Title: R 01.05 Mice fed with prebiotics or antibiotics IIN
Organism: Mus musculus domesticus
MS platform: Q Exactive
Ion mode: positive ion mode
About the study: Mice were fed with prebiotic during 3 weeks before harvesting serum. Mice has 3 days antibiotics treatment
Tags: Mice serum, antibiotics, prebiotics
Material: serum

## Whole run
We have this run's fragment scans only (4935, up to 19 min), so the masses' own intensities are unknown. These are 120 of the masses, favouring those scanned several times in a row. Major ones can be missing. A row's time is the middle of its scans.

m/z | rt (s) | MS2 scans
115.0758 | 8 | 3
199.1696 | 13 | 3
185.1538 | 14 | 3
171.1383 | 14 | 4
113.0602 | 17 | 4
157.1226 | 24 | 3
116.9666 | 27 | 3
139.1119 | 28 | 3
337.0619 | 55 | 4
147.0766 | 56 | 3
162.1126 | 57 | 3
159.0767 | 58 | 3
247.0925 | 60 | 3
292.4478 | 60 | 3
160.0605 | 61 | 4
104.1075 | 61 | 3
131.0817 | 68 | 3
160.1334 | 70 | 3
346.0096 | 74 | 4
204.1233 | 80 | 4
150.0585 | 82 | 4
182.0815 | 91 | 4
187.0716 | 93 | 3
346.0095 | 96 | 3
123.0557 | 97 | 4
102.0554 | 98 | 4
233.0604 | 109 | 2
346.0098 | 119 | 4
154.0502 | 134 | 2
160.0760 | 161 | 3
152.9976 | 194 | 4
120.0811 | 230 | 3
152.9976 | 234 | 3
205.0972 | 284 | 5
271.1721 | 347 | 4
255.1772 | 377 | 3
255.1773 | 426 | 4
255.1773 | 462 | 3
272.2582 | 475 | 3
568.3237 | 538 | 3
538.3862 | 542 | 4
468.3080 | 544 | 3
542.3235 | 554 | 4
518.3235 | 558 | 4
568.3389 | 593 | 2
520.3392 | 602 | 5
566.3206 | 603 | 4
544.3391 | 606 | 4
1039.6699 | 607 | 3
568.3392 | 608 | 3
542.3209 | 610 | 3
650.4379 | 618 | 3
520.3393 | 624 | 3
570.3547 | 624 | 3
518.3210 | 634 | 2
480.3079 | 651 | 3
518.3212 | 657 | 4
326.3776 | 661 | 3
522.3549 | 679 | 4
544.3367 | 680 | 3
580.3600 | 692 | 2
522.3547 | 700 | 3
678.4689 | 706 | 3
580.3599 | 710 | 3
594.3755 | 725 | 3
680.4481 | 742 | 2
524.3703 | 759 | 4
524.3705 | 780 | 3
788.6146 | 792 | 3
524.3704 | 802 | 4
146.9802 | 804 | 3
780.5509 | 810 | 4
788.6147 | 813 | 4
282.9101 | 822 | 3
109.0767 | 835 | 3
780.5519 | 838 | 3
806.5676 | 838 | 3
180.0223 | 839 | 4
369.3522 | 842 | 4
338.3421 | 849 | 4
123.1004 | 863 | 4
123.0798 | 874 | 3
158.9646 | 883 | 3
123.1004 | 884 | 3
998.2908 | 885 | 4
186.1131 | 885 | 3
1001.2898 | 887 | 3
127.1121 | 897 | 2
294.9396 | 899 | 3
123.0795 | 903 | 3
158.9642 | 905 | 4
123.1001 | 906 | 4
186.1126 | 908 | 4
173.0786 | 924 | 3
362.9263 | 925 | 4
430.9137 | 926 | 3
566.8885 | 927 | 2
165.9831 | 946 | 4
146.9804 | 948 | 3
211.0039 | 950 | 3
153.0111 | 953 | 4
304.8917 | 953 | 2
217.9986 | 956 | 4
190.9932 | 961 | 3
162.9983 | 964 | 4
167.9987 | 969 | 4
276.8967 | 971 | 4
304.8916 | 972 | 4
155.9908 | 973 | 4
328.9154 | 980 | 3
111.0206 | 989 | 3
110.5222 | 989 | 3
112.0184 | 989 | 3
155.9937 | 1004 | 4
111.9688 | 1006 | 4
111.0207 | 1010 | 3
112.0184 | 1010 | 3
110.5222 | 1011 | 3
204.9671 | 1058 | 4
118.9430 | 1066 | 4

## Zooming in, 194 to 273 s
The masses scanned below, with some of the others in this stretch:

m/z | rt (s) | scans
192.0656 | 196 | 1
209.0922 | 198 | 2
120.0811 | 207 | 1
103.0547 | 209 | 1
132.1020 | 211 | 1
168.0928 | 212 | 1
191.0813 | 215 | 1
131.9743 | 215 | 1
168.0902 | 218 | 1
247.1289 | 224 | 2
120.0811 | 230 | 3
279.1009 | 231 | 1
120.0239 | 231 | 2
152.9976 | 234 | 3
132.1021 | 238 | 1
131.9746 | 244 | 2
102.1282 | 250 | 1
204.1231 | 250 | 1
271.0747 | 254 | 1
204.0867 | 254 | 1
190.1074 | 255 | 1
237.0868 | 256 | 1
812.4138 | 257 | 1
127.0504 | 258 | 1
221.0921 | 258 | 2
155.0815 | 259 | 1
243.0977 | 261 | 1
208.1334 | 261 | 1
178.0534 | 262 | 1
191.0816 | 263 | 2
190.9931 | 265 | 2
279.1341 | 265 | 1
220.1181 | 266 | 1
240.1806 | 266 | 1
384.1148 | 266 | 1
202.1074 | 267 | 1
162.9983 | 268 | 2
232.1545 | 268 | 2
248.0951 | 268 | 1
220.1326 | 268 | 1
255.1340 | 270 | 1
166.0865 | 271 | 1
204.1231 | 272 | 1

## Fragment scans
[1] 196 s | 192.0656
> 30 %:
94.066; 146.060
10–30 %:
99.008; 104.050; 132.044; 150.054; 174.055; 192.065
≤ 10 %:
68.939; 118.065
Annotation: The ion is C10H10NO3+. Estimated probability 1.00.
Annotated peaks: 94.066 = C6H8N+ (loss of C4H2O3); 99.008 = C4H3O3+ (loss of C6H7N); 104.050 = C7H6N+ (loss of C3H4O3); 118.065 = C8H8N+ (loss of C2H2O3); 132.044 = C8H6NO+ (loss of C2H4O2); 146.060 = C9H8NO+ (loss of CH2O2); 150.054 = C8H8NO2+ (loss of C2H2O); 174.055 = C10H8NO2+ (loss of H2O); 192.065 = C10H10NO3+ precursor

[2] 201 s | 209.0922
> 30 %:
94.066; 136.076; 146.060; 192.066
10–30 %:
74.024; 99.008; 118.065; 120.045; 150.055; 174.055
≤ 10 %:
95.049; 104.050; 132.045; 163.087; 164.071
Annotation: C10H12N2O3, seen as [M+H]+. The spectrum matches Kynurenine, Nc1ccccc1C(=O)CC(N)C(=O)O (MSI level 2).
Annotated peaks: 74.024 = C2H4NO2+; 94.066 = C6H8N+; 99.008 = C4H3O3+; 104.050 = C7H6N+; 118.065 = C8H8N+ (loss of C2H5NO3); 120.045 = C7H6NO+ (loss of C3H7NO2); 132.045 = C8H6NO+ (loss of C2H7NO2); 136.076 = C8H10NO+ (loss of C2H3NO2); 146.060 = C9H8NO+ (loss of CH5NO2); 150.055 = C8H8NO2+ (loss of C2H5NO); 163.087 = C9H11N2O+ (loss of CH2O2); 164.071 = C9H10NO2+ (loss of CH3NO); 174.055 = C10H8NO2+ (loss of H2O + NH3); 192.066 = C10H10NO3+ (loss of NH3)

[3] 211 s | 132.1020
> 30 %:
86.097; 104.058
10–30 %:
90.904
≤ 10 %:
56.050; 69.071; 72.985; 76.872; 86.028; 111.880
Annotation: Ion C6H14NO2+, likely [M+H]+ of C6H13NO2; structure open. Estimated probability 0.97.
Annotated peaks: 56.050 = C3H6N+ (loss of C3H8O2); 69.071 = C5H9+ (loss of CH5NO2); 86.097 = C5H12N+ (loss of CH2O2)
Ranked candidates for C6H13NO2 [M+H]+: 0.29 Leucine, CC(C)CC(N)C(=O)O; 0.09 Isoleucine, CCC(C)C(N)C(=O)O; 0.62 other

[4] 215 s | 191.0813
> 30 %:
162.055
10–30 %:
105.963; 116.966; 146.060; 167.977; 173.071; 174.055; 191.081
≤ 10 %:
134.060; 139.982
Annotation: The ion is C10H11N2O2+. Estimated probability 1.00.
Annotated peaks: 134.060 = C8H8NO+ (loss of C2H3NO); 146.060 = C9H8NO+ (loss of CH3NO); 162.055 = C9H8NO2+ (loss of CH3N); 173.071 = C10H9N2O+ (loss of H2O); 174.055 = C10H8NO2+ (loss of NH3); 191.081 = C10H11N2O2+ precursor

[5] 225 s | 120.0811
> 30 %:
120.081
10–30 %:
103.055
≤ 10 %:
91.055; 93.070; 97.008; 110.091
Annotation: The ion is C8H10N+. Estimated probability 1.00.
Annotated peaks: 91.055 = C7H7+ (loss of CH3N); 93.070 = C7H9+ (loss of HCN); 103.055 = C8H7+ (loss of NH3); 120.081 = C8H10N+ precursor

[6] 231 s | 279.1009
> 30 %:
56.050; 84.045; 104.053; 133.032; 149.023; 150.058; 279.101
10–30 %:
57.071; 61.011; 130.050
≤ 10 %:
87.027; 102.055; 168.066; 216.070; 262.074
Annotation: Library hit: gamma-Glutamylmethionine; C10H18N2O5S; [M+H]+; CSCCC(N=C(O)CCC(N)C(=O)O)C(=O)O.
Annotated peaks: 56.050 = C3H6N+; 61.011 = C2H5S+; 84.045 = C4H6NO+; 87.027 = C4H7S+; 102.055 = C4H8NO2+; 104.053 = C4H10NS+; 130.050 = C5H8NO3+; 133.032 = C5H9O2S+; 150.058 = C5H12NO2S+; 168.066 = C8H10NO3+; 216.070 = C9H14NO3S+ (loss of CH5NO2); 279.101 = C10H19N2O5S+ precursor

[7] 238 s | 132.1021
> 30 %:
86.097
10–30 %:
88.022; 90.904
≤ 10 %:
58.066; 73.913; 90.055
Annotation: Ion C6H14NO2+, likely [M+H]+ of C6H13NO2; structure open. Estimated probability 0.97.
Annotated peaks: 58.066 = C3H8N+ (loss of C3H6O2); 86.097 = C5H12N+ (loss of CH2O2); 90.055 = C3H8NO2+ (loss of C3H6)
Ranked candidates for C6H13NO2 [M+H]+: 0.06 2-(propylamino)propanoic acid, CCCNC(C)C(=O)O; 0.06 Leucine, CC(C)CC(N)C(=O)O; 0.88 other

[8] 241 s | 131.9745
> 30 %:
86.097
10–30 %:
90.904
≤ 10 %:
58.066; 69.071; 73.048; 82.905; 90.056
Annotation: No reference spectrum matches. Formula: undetermined.

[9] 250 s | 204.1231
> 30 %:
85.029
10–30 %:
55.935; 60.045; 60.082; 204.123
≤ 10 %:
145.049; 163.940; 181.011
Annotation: The ion is C9H18NO4+. Estimated probability 1.00. Likely class: Carboxylic acids and derivatives.
Annotated peaks: 60.045 = C2H6NO+; 60.082 = C3H10N+; 85.029 = C4H5O2+; 145.049 = C6H9O4+ (loss of C3H9N); 204.123 = C9H18NO4+ precursor

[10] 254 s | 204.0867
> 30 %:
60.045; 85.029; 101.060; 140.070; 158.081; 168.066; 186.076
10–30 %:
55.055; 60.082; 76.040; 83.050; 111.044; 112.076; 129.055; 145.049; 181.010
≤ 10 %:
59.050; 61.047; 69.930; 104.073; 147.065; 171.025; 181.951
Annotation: The ion is C8H14NO5+. Estimated probability 1.00. Likely class: Carboxylic acids and derivatives.
Annotated peaks: 55.055 = C4H7+; 59.050 = C3H7O+; 60.045 = C2H6NO+; 60.082 = C3H10N+; 76.040 = C2H6NO2+; 83.050 = C5H7O+; 85.029 = C4H5O2+; 101.060 = C5H9O2+; 111.044 = C6H7O2+ (loss of C2H7NO3); 112.076 = C6H10NO+ (loss of C2H4O4); 129.055 = C6H9O3+ (loss of C2H5NO2); 140.070 = C7H10NO2+ (loss of CH2O2 + H2O); 145.049 = C6H9O4+ (loss of C2H5NO); 147.065 = C6H11O4+ (loss of C2H3NO); 158.081 = C7H12NO3+ (loss of CH2O2); 168.066 = C8H10NO3+ (loss of 2 H2O); 186.076 = C8H12NO4+ (loss of H2O)

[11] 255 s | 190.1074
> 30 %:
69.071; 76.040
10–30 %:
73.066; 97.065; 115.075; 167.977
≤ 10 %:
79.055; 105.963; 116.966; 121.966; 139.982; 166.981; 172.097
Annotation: The ion is C8H16NO4+. Estimated probability 1.00. Likely class: Carboxylic acids and derivatives.
Annotated peaks: 69.071 = C5H9+; 73.066 = C4H9O+; 76.040 = C2H6NO2+; 79.055 = C6H7+; 97.065 = C6H9O+ (loss of C2H7NO3); 115.075 = C6H11O2+ (loss of C2H5NO2); 172.097 = C8H14NO3+ (loss of H2O)

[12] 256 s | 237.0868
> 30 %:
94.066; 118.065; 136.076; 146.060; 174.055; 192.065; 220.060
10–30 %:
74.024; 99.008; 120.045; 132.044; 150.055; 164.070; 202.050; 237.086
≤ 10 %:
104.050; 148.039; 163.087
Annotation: Neutral formula C11H12N2O4 ([M+H]+); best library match Formylkynurenine, SMILES NC(CC(=O)c1ccccc1NC=O)C(=O)O.
Annotated peaks: 74.024 = C2H4NO2+; 94.066 = C6H8N+; 99.008 = C4H3O3+; 104.050 = C7H6N+; 118.065 = C8H8N+; 120.045 = C7H6NO+; 132.044 = C8H6NO+; 136.076 = C8H10NO+; 146.060 = C9H8NO+ (loss of C2H5NO3); 148.039 = C8H6NO2+ (loss of C3H7NO2); 150.055 = C8H8NO2+ (loss of C3H5NO2); 163.087 = C9H11N2O+ (loss of C2H2O3); 164.070 = C9H10NO2+ (loss of C2H3NO2); 174.055 = C10H8NO2+ (loss of CH5NO2); 192.065 = C10H10NO3+ (loss of CH3NO); 202.050 = C11H8NO3+ (loss of H2O + NH3); 220.060 = C11H10NO4+ (loss of NH3); 237.086 = C11H13N2O4+ precursor

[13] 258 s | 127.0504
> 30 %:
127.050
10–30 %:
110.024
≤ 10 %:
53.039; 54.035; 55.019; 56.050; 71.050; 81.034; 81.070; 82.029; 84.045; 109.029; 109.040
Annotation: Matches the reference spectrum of Thymine. Formula C5H6N2O2, ion [M+H]+, structure Cc1cnc(O)nc1O.
Annotated peaks: 54.035 = C3H4N+ (loss of C2H3NO2); 56.050 = C3H6N+ (loss of C2HNO2); 82.029 = C4H4NO+ (loss of CH3NO); 84.045 = C4H6NO+ (loss of HNCO); 109.040 = C5H5N2O+ (loss of H2O); 110.024 = C5H4NO2+ (loss of NH3); 127.050 = C5H7N2O2+ precursor

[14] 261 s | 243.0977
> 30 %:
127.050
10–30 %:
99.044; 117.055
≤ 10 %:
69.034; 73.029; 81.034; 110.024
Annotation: Thymidine, C10H14N2O5, [M+H]+, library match (level 2). SMILES Cc1cn(C2CC(O)C(CO)O2)c(=O)[nH]c1=O.
Annotated peaks: 69.034 = C4H5O+; 73.029 = C3H5O2+; 81.034 = C5H5O+; 99.044 = C5H7O2+; 110.024 = C5H4NO2+; 117.055 = C5H9O3+; 127.050 = C5H7N2O2+

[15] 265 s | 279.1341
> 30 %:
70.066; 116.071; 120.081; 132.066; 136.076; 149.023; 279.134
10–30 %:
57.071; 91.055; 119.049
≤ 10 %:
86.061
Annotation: Level 3: C14H18N2O4 | [M+H]+ | tyrosyl-proline or isomer | NC(Cc1ccc(O)cc1)C(=O)N1CCCC1C(=O)O.
Annotated peaks: 70.066 = C4H8N+; 91.055 = C7H7+; 116.071 = C5H10NO2+; 119.049 = C8H7O+; 120.081 = C8H10N+; 136.076 = C8H10NO+; 149.023 = C8H5O3+; 279.134 = C14H19N2O4+ precursor

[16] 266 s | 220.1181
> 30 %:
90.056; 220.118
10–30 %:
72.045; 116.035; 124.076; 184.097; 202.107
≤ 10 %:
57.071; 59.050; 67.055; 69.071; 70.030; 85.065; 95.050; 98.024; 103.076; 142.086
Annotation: [M+H]+, C9H17NO5, CC(C)(CO)C(O)C(=O)NCCC(=O)O, pantothenic acid [level 2].
Annotated peaks: 57.071 = C4H9+; 59.050 = C3H7O+; 67.055 = C5H7+; 69.071 = C5H9+; 70.030 = C3H4NO+; 72.045 = C3H6NO+; 85.065 = C5H9O+; 90.056 = C3H8NO2+; 95.050 = C6H7O+; 98.024 = C4H4NO2+; 103.076 = C5H11O2+; 116.035 = C4H6NO3+; 124.076 = C7H10NO+; 142.086 = C7H12NO2+ (loss of C2H6O3); 184.097 = C9H14NO3+ (loss of 2 H2O); 202.107 = C9H16NO4+ (loss of H2O); 220.118 = C9H18NO5+ precursor

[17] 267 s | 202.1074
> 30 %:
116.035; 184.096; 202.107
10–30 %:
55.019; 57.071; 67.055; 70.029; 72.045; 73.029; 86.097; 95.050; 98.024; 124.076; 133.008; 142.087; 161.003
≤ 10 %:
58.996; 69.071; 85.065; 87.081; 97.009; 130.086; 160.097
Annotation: Elutes with scan 16, and the two masses fit one molecule, C9H17NO5, as [M+H]+ there and [M+H-H2O]+ here. So this ion is probably C9H16NO4+.
Annotated peaks: 55.019 = C3H3O+; 57.071 = C4H9+; 67.055 = C5H7+; 69.071 = C5H9+; 70.029 = C3H4NO+; 72.045 = C3H6NO+; 73.029 = C3H5O2+; 85.065 = C5H9O+; 86.097 = C5H12N+; 87.081 = C5H11O+; 95.050 = C6H7O+; 98.024 = C4H4NO2+; 116.035 = C4H6NO3+ (loss of C5H10O); 124.076 = C7H10NO+ (loss of C2H6O3); 130.086 = C6H12NO2+ (loss of C3H4O2); 142.087 = C7H12NO2+ (loss of C2H4O2); 160.097 = C7H14NO3+ (loss of C2H2O); 184.096 = C9H14NO3+ (loss of H2O); 202.107 = C9H16NO4+ precursor

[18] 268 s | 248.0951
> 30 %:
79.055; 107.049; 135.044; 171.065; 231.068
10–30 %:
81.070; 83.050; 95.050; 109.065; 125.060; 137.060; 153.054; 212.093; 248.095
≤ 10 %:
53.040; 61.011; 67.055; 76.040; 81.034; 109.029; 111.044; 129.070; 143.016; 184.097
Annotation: The ion is C10H18NO4S+. Estimated probability 0.99.
Annotated peaks: 53.040 = C4H5+; 61.011 = C2H5S+; 67.055 = C5H7+; 79.055 = C6H7+; 81.034 = C5H5O+; 81.070 = C6H9+; 83.050 = C5H7O+; 95.050 = C6H7O+; 107.049 = C7H7O+; 109.029 = C6H5O2+; 109.065 = C7H9O+; 111.044 = C6H7O2+; 125.060 = C7H9O2+; 129.070 = C10H9+; 135.044 = C8H7O2+; 137.060 = C8H9O2+; 143.016 = C6H7O2S+; 153.054 = C8H9O3+; 171.065 = C8H11O4+ (loss of C2H7NS); 184.097 = C9H14NO3+ (loss of CH4OS); 212.093 = C10H14NO4+; 231.068 = C10H15O4S+ (loss of NH3); 248.095 = C10H18NO4S+ precursor

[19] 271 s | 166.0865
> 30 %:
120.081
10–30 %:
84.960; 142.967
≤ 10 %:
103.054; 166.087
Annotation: The ion is C9H12NO2+. Estimated probability 1.00.
Annotated peaks: 103.054 = C8H7+ (loss of CH5NO2); 120.081 = C8H10N+ (loss of CH2O2); 166.087 = C9H12NO2+ precursor

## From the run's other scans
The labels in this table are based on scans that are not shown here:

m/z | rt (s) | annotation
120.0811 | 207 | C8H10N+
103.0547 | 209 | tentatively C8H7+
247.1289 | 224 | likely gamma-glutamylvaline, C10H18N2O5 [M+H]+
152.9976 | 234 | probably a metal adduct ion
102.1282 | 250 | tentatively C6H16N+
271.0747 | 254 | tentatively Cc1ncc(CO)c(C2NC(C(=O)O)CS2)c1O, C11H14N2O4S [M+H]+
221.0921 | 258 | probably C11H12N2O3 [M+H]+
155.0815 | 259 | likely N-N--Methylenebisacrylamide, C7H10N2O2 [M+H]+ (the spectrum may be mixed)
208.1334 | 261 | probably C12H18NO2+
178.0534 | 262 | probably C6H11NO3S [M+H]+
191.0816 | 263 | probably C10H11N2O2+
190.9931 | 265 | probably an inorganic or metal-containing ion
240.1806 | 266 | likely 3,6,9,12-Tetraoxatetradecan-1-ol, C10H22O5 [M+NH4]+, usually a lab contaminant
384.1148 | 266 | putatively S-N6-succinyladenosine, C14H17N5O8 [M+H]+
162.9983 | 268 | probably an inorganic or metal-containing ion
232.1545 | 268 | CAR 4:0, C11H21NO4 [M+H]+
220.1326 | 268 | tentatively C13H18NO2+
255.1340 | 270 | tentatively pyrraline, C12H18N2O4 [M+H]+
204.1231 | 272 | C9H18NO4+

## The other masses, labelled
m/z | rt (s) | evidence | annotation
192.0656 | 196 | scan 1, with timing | probably [M+H-NH3]+ of the molecule that gives 209.0922 (putatively Kynurenine)
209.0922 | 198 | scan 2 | putatively Kynurenine, C10H12N2O3 [M+H]+
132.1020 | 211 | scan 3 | probably C6H13NO2 [M+H]+
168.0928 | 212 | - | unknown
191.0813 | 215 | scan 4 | C10H11N2O2+
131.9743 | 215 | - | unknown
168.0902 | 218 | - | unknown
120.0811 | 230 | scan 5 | C8H10N+
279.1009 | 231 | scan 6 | putatively gamma-Glutamylmethionine, C10H18N2O5S [M+H]+
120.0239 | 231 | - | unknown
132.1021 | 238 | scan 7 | probably C6H13NO2 [M+H]+
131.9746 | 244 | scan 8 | unknown
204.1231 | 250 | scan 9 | C9H18NO4+
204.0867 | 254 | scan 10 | C8H14NO5+
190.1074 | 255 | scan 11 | C8H16NO4+
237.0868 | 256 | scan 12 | putatively Formylkynurenine, C11H12N2O4 [M+H]+
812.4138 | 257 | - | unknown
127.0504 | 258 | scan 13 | putatively Thymine, C5H6N2O2 [M+H]+
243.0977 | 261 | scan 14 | putatively Thymidine, C10H14N2O5 [M+H]+
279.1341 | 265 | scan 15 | tentatively tyrosyl-proline or an isomer, C14H18N2O4 [M+H]+
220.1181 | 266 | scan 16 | putatively pantothenic acid, C9H17NO5 [M+H]+
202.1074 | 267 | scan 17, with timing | probably [M+H-H2O]+ of the molecule that gives 220.1181 (putatively pantothenic acid)
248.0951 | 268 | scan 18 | C10H18NO4S+
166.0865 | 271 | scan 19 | C9H12NO2+

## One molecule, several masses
- At 198 s, 2 masses probably come from one molecule, putatively Kynurenine (C10H12N2O3): 209.0922 [M+H]+ and 192.0656 [M+H-NH3]+.
- At 266 s, 2 masses probably come from one molecule, putatively pantothenic acid (C9H17NO5): 220.1181 [M+H]+ and 202.1074 [M+H-H2O]+.